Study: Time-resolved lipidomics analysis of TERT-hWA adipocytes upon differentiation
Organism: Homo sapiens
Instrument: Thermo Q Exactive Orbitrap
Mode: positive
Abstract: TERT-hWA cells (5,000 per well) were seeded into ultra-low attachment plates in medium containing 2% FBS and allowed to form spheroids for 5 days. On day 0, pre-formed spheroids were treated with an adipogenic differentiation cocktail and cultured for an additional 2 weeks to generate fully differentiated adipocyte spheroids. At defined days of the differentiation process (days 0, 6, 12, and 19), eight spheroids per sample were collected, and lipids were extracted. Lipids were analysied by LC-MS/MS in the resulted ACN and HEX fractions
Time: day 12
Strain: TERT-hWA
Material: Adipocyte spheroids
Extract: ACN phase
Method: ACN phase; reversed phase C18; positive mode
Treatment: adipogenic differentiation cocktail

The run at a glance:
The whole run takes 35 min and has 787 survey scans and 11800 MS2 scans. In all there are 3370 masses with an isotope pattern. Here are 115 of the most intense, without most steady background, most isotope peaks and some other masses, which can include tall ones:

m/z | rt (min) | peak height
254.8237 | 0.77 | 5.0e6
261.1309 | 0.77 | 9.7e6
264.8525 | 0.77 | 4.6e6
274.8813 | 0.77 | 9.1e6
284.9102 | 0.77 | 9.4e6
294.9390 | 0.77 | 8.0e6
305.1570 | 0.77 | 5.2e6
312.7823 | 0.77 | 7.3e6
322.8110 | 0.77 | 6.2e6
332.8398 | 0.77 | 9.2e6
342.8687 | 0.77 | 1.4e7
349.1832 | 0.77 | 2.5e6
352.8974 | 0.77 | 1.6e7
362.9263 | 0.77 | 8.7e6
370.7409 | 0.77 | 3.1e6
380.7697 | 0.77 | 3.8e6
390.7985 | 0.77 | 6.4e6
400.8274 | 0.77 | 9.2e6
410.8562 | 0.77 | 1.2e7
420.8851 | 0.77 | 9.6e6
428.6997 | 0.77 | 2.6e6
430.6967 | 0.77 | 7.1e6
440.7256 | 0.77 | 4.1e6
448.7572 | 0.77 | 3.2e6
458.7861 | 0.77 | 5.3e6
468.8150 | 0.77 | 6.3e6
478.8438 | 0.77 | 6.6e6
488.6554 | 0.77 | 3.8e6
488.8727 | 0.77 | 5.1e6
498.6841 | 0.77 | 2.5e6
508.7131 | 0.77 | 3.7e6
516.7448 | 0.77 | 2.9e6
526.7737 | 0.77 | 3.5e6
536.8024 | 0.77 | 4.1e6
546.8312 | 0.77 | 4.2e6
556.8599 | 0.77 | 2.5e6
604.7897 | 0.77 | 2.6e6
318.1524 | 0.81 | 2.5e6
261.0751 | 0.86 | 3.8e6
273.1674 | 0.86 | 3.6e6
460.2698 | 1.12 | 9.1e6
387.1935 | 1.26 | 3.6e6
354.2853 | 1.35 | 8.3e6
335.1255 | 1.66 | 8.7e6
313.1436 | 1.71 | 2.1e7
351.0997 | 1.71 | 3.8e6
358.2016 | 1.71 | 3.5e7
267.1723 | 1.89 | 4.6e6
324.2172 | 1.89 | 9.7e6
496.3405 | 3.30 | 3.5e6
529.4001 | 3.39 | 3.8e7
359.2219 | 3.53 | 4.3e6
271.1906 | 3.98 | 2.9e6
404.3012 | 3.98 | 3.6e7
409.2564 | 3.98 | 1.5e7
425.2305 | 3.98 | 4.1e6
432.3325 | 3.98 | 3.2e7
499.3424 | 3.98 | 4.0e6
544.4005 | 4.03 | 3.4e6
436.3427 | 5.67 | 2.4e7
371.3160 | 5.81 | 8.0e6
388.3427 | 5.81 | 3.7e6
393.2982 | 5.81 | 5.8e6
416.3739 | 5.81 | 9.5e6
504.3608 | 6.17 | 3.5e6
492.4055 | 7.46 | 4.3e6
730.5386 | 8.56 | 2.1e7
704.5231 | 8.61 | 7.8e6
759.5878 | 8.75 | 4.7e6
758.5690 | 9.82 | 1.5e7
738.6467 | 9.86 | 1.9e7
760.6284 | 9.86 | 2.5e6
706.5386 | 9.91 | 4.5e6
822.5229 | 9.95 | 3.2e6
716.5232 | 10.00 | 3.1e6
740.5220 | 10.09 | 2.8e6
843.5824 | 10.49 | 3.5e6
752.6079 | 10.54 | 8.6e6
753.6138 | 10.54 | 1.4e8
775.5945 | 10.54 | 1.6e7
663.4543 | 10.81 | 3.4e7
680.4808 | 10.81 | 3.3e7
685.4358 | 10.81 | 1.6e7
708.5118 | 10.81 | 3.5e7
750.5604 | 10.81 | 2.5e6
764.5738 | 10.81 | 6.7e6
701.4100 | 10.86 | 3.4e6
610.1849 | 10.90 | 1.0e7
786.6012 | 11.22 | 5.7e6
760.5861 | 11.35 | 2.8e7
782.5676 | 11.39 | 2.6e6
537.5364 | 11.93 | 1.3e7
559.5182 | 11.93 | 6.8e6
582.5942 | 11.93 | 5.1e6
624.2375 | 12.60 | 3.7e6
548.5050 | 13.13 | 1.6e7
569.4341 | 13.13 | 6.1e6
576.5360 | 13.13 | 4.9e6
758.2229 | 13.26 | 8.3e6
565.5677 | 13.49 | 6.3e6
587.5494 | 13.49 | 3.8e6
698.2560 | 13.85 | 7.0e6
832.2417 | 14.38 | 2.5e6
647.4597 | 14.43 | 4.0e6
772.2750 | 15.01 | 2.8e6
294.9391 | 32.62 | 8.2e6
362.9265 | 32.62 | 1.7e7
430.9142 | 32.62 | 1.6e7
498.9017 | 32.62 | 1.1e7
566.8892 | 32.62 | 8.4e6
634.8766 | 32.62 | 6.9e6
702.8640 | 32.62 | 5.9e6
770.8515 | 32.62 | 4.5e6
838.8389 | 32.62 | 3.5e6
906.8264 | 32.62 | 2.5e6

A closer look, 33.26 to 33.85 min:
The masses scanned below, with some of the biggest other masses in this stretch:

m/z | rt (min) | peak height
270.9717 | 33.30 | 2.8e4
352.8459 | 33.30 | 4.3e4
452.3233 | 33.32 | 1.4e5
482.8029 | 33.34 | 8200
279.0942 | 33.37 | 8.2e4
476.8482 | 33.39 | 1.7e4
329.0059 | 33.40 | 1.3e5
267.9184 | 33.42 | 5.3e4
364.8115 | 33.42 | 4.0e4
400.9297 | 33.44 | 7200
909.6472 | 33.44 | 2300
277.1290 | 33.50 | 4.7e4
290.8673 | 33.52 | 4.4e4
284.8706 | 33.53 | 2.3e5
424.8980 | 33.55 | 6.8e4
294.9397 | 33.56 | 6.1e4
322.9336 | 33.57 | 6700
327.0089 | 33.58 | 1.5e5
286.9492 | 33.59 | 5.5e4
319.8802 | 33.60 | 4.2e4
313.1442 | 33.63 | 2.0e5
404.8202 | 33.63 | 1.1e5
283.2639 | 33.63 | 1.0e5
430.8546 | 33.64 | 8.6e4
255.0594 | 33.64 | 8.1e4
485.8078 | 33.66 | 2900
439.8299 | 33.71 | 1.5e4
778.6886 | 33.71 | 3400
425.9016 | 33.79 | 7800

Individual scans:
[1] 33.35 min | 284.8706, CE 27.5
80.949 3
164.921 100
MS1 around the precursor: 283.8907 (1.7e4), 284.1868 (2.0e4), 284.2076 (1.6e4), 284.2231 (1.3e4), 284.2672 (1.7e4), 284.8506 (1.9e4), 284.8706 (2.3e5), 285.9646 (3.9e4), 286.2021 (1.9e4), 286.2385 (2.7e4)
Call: Likely inorganic or metal-containing ion. Estimated probability 0.80.

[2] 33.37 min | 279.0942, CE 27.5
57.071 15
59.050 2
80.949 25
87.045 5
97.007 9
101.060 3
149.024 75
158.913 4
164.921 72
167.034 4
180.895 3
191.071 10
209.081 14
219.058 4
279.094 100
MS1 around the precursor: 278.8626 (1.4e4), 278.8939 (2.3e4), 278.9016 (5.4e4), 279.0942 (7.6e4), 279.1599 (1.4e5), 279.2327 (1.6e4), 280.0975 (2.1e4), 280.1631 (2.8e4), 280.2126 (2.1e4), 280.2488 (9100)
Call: Tentative composition C18H16OP+. Much of the strong signal is not assigned to this ion. The spectrum may be mixed.

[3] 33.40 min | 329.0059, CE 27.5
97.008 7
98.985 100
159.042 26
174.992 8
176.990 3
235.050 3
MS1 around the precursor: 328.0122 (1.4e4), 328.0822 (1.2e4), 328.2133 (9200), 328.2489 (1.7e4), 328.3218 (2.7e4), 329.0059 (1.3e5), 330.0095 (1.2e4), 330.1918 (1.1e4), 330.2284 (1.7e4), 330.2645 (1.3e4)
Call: Tentative composition C9H19Cl3O4P+. The selected precursor is its M+2 isotope peak.

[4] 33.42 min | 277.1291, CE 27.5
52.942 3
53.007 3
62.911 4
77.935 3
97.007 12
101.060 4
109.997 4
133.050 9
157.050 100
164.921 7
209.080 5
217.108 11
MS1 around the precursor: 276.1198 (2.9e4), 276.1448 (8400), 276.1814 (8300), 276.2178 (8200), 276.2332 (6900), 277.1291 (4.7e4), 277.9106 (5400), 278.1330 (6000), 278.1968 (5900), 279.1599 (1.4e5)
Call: [M+H]+ of C12H20O7, probably Triethyl citrate, CCOC(=O)CC(O)(CC(=O)OCC)C(=O)OCC. Estimated probability 0.83. Class: Carboxylic acids and derivatives.
Annotated peaks: 217.108 = C10H17O5+ (loss of C2H4O2) | 157.050 = C7H9O4+ | 133.050 = C5H9O4+ | 101.060 = C5H9O2+
Chance of each structure for C12H20O7 [M+H]+: Triethyl citrate, CCOC(=O)CC(O)(CC(=O)OCC)C(=O)OCC 0.83 | something else 0.17

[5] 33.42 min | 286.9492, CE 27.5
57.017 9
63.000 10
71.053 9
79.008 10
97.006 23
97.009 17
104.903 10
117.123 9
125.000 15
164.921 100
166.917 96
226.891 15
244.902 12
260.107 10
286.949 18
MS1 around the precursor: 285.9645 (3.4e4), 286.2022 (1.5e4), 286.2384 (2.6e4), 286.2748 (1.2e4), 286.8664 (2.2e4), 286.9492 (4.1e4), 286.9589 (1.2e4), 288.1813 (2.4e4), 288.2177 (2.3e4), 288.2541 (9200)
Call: Likely inorganic or metal-containing ion. Estimated probability 0.80. The spectrum may be mixed.

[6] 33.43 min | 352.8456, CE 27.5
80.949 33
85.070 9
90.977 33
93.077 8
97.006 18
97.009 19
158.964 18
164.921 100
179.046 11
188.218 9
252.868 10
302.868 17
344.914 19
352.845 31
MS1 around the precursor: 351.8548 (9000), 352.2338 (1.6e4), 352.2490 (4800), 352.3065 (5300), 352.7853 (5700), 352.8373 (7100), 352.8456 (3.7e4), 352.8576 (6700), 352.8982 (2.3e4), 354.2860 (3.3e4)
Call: Likely inorganic or metal-containing ion. Estimated probability 0.80. The spectrum may be mixed.

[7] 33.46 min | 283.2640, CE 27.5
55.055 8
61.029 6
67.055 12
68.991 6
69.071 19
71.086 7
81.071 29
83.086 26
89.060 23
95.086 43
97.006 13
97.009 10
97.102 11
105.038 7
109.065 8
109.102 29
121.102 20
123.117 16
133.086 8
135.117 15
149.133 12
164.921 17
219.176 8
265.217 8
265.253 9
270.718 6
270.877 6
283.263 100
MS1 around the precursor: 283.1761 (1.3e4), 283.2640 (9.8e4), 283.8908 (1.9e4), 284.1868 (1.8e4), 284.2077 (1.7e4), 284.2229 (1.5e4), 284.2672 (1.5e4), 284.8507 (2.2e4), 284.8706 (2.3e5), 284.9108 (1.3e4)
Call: Ion C18H35O2+, likely [M+H]+ of C18H34O2; structure open. Estimated probability 0.72.
Annotated peaks: 283.263 = precursor | 265.253 = C18H33O+ (loss of H2O) | 149.133 = C11H17+ | 135.117 = C10H15+ | 123.117 = C9H15+ | 121.102 = C9H13+ | 109.102 = C8H13+ | 109.065 = C7H9O+ | 97.102 = C7H13+ | 95.086 = C7H11+ | 83.086 = C6H11+ | 81.071 = C6H9+ | 71.086 = C5H11+ | 69.071 = C5H9+ | 67.055 = C5H7+ | 61.029 = C2H5O2+ | 55.055 = C4H7+

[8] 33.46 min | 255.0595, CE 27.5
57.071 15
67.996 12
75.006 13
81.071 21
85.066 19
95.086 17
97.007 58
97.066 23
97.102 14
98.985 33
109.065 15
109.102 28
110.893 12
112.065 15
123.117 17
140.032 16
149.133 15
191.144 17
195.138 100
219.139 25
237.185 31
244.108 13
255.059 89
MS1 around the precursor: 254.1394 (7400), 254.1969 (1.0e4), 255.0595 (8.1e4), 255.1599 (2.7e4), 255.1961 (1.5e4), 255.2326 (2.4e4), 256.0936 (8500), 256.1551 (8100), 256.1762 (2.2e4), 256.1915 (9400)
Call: No confident match or formula. The spectrum may be mixed.

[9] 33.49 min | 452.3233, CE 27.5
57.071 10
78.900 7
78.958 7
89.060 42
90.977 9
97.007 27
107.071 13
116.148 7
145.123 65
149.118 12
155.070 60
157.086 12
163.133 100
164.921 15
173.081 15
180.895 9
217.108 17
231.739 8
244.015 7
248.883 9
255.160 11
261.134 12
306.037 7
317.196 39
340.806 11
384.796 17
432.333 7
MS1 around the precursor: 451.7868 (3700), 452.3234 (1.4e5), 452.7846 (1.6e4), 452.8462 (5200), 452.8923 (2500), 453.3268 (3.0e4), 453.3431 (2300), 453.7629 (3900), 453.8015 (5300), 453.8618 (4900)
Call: [M+NH4]+ of C22H42O8; best candidate, uncertain: Bis[2-(2-butoxyethoxy)ethyl] hexandioate, CCCCOCCOCCOC(=O)CCCCC(=O)OCCOCCOCCCC. Estimated probability 0.68.
Annotated peaks: 217.108 = C10H17O5+ | 173.081 = C8H13O4+ | 163.133 = C8H19O3+ | 157.086 = C8H13O3+ | 155.070 = C8H11O3+ | 149.118 = C7H17O3+ | 145.123 = C8H17O2+ | 107.071 = C4H11O3+ | 89.060 = C4H9O2+ | 57.071 = C4H9+
Chance of each structure for C22H42O8 [M+NH4]+: Bis[2-(2-butoxyethoxy)ethyl] hexandioate, CCCCOCCOCCOC(=O)CCCCC(=O)OCCOCCOCCCC 0.68 | something else 0.32

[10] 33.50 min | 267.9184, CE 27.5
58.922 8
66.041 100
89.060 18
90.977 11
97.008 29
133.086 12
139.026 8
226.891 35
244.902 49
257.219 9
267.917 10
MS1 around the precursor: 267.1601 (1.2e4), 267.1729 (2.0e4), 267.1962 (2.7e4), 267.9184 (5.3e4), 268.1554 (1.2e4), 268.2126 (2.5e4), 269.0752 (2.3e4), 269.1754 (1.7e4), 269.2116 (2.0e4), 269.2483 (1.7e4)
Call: Likely inorganic or metal-containing ion. A better scan would help confirm this. Estimated probability 0.78. The spectrum may be mixed.

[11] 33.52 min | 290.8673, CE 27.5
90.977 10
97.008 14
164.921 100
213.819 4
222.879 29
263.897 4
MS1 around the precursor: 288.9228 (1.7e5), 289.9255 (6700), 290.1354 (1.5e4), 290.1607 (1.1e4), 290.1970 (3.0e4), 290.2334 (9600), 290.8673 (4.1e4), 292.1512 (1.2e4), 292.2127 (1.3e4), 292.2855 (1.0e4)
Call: Likely inorganic or metal-containing ion. Estimated probability 0.80.

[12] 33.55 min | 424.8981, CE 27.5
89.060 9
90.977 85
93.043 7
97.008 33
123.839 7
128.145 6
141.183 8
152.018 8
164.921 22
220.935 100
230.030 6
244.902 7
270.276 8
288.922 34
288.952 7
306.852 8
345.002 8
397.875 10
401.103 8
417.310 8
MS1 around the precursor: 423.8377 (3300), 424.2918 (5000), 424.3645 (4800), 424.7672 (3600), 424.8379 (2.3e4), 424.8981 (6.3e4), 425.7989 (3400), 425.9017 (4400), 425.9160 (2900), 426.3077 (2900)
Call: Likely inorganic or metal-containing ion. Estimated probability 0.80.

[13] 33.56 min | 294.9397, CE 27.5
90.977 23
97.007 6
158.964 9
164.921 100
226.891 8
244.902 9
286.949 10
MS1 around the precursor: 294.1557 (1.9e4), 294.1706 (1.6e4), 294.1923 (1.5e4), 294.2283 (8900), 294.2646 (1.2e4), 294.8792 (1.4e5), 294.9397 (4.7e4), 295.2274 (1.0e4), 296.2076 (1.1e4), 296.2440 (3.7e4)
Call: Likely salt cluster ion. A better scan would help confirm this. Estimated probability 0.78. The spectrum may be mixed.

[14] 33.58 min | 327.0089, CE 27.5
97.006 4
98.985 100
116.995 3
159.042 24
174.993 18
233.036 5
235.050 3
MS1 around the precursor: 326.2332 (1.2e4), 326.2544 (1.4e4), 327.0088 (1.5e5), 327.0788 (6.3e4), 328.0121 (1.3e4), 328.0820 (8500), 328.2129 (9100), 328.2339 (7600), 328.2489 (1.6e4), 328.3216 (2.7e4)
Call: Tentative composition C9H19Cl3O4P+.

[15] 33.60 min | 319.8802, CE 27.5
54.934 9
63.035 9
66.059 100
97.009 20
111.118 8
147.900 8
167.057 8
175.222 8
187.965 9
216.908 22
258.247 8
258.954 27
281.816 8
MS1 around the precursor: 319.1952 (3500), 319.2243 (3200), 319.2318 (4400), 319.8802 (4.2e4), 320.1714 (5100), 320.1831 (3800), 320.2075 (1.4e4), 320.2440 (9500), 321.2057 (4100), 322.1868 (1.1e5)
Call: Likely inorganic or metal-containing ion. A better scan would help confirm this. Estimated probability 0.78. The spectrum may be mixed.

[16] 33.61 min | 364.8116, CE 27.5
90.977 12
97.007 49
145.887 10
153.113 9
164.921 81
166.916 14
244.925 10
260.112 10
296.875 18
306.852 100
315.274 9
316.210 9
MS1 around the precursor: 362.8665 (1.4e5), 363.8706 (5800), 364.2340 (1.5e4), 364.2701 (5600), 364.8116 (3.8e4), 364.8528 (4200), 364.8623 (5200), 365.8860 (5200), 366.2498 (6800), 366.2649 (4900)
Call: Likely inorganic or metal-containing ion. Estimated probability 0.80.

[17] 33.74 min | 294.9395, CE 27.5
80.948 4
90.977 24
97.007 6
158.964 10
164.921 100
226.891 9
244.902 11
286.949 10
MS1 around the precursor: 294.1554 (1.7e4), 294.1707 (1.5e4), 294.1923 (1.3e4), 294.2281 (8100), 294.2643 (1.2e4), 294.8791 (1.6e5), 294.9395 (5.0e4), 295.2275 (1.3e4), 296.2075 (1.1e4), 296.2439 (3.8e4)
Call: Likely salt cluster ion. A better scan would help confirm this. Estimated probability 0.78. The spectrum may be mixed.

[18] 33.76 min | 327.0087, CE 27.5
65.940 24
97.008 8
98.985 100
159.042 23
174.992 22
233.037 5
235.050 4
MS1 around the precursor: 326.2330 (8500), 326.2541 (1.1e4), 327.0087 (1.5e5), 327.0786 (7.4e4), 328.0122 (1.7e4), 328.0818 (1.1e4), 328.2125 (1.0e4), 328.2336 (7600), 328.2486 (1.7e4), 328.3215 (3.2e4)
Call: Tentative composition C9H19Cl3O4P+.

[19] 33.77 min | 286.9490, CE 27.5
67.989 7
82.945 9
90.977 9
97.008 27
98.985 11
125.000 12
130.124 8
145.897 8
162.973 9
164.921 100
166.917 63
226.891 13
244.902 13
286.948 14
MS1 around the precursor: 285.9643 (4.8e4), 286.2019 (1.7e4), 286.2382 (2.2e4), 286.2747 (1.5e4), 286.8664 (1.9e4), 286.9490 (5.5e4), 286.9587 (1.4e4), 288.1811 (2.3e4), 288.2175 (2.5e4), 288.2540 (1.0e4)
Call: Likely inorganic or metal-containing ion. Estimated probability 0.80. The spectrum may be mixed.

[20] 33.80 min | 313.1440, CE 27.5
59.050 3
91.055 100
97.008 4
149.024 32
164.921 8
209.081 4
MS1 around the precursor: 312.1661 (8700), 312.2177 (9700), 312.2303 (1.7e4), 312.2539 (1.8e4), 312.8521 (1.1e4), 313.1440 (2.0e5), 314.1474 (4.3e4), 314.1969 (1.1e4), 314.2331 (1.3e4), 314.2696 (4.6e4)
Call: [M+H]+ of C19H20O4; probably Benzyl butyl phthalate, CCCCOC(=O)c1ccccc1C(=O)OCc1ccccc1 or a near isomer. Estimated probability 0.81. Class: Benzene and substituted derivatives.
Annotated peaks: 149.024 = C8H5O3+ | 91.055 = C7H7+

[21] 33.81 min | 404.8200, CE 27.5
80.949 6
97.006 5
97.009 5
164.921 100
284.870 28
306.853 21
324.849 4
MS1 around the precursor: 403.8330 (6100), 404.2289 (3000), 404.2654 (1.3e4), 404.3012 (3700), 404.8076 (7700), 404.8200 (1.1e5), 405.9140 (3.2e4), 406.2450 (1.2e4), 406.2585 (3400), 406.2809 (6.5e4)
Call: Likely inorganic or metal-containing ion. Estimated probability 0.80.

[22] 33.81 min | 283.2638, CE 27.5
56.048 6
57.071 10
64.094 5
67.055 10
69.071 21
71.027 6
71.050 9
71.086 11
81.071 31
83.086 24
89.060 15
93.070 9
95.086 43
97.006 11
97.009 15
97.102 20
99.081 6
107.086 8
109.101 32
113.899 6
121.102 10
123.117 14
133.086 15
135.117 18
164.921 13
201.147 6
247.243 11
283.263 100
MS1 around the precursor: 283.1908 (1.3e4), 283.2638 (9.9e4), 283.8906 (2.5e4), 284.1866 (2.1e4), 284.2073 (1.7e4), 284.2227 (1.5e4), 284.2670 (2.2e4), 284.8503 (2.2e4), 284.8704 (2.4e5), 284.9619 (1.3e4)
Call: Ion C18H35O2+, likely [M+H]+ of C18H34O2; structure open. Estimated probability 0.78.
Annotated peaks: 283.263 = precursor | 247.243 = C18H31+ (loss of 2 H2O) | 135.117 = C10H15+ | 123.117 = C9H15+ | 121.102 = C9H13+ | 109.101 = C8H13+ | 107.086 = C8H11+ | 99.081 = C6H11O+ | 97.102 = C7H13+ | 95.086 = C7H11+ | 93.070 = C7H9+ | 83.086 = C6H11+ | 81.071 = C6H9+ | 71.086 = C5H11+ | 71.050 = C4H7O+ | 69.071 = C5H9+ | 67.055 = C5H7+ | 57.071 = C4H9+

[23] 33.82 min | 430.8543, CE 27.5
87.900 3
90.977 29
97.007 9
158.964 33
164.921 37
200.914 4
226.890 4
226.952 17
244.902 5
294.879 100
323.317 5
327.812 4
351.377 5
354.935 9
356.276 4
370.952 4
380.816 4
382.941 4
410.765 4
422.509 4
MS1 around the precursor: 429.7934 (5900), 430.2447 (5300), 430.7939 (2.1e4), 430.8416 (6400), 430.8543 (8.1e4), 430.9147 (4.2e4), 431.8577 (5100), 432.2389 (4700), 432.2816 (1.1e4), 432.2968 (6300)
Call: Likely inorganic or metal-containing ion. Estimated probability 0.80.

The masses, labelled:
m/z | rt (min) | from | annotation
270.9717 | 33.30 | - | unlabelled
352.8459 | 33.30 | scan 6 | probably an inorganic or metal-containing ion
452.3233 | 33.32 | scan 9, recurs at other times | tentatively Bis[2-(2-butoxyethoxy)ethyl] hexandioate, C22H42O8 [M+NH4]+, usually a lab contaminant (perhaps background, or a peak's tail)
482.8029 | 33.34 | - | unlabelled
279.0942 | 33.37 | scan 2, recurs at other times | tentatively C18H16OP+ (the spectrum may be mixed) (perhaps background, or a peak's tail)
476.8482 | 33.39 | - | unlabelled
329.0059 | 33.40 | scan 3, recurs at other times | perhaps an isotope peak of C9H19Cl3O4P+ (perhaps background, or a peak's tail)
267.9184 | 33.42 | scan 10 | probably an inorganic or metal-containing ion
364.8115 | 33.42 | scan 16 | probably an inorganic or metal-containing ion
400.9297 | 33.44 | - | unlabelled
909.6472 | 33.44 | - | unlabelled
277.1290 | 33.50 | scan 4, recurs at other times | likely Triethyl citrate, C12H20O7 [M+H]+, usually a lab contaminant (perhaps background, or a peak's tail)
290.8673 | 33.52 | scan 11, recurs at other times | probably an inorganic or metal-containing ion (perhaps background, or a peak's tail)
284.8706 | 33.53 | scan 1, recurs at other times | probably an inorganic or metal-containing ion (perhaps background, or a peak's tail)
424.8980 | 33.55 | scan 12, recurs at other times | probably an inorganic or metal-containing ion (perhaps background, or a peak's tail)
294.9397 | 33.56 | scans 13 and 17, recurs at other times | probably a salt cluster ion (perhaps background, or a peak's tail)
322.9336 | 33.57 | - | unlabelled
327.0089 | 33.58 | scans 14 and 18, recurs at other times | tentatively C9H19Cl3O4P+ (perhaps background, or a peak's tail)
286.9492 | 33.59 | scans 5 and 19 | probably an inorganic or metal-containing ion
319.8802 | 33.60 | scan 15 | probably an inorganic or metal-containing ion
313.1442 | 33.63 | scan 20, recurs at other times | likely Benzyl butyl phthalate or an isomer, C19H20O4 [M+H]+, usually a lab contaminant (perhaps background, or a peak's tail)
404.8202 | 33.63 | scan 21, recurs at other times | probably an inorganic or metal-containing ion (perhaps background, or a peak's tail)
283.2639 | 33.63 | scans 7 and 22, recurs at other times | probably C18H34O2 [M+H]+ (perhaps background, or a peak's tail)
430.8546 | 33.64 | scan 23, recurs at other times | probably an inorganic or metal-containing ion (perhaps background, or a peak's tail)
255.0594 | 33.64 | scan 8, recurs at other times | unlabelled (perhaps background, or a peak's tail)
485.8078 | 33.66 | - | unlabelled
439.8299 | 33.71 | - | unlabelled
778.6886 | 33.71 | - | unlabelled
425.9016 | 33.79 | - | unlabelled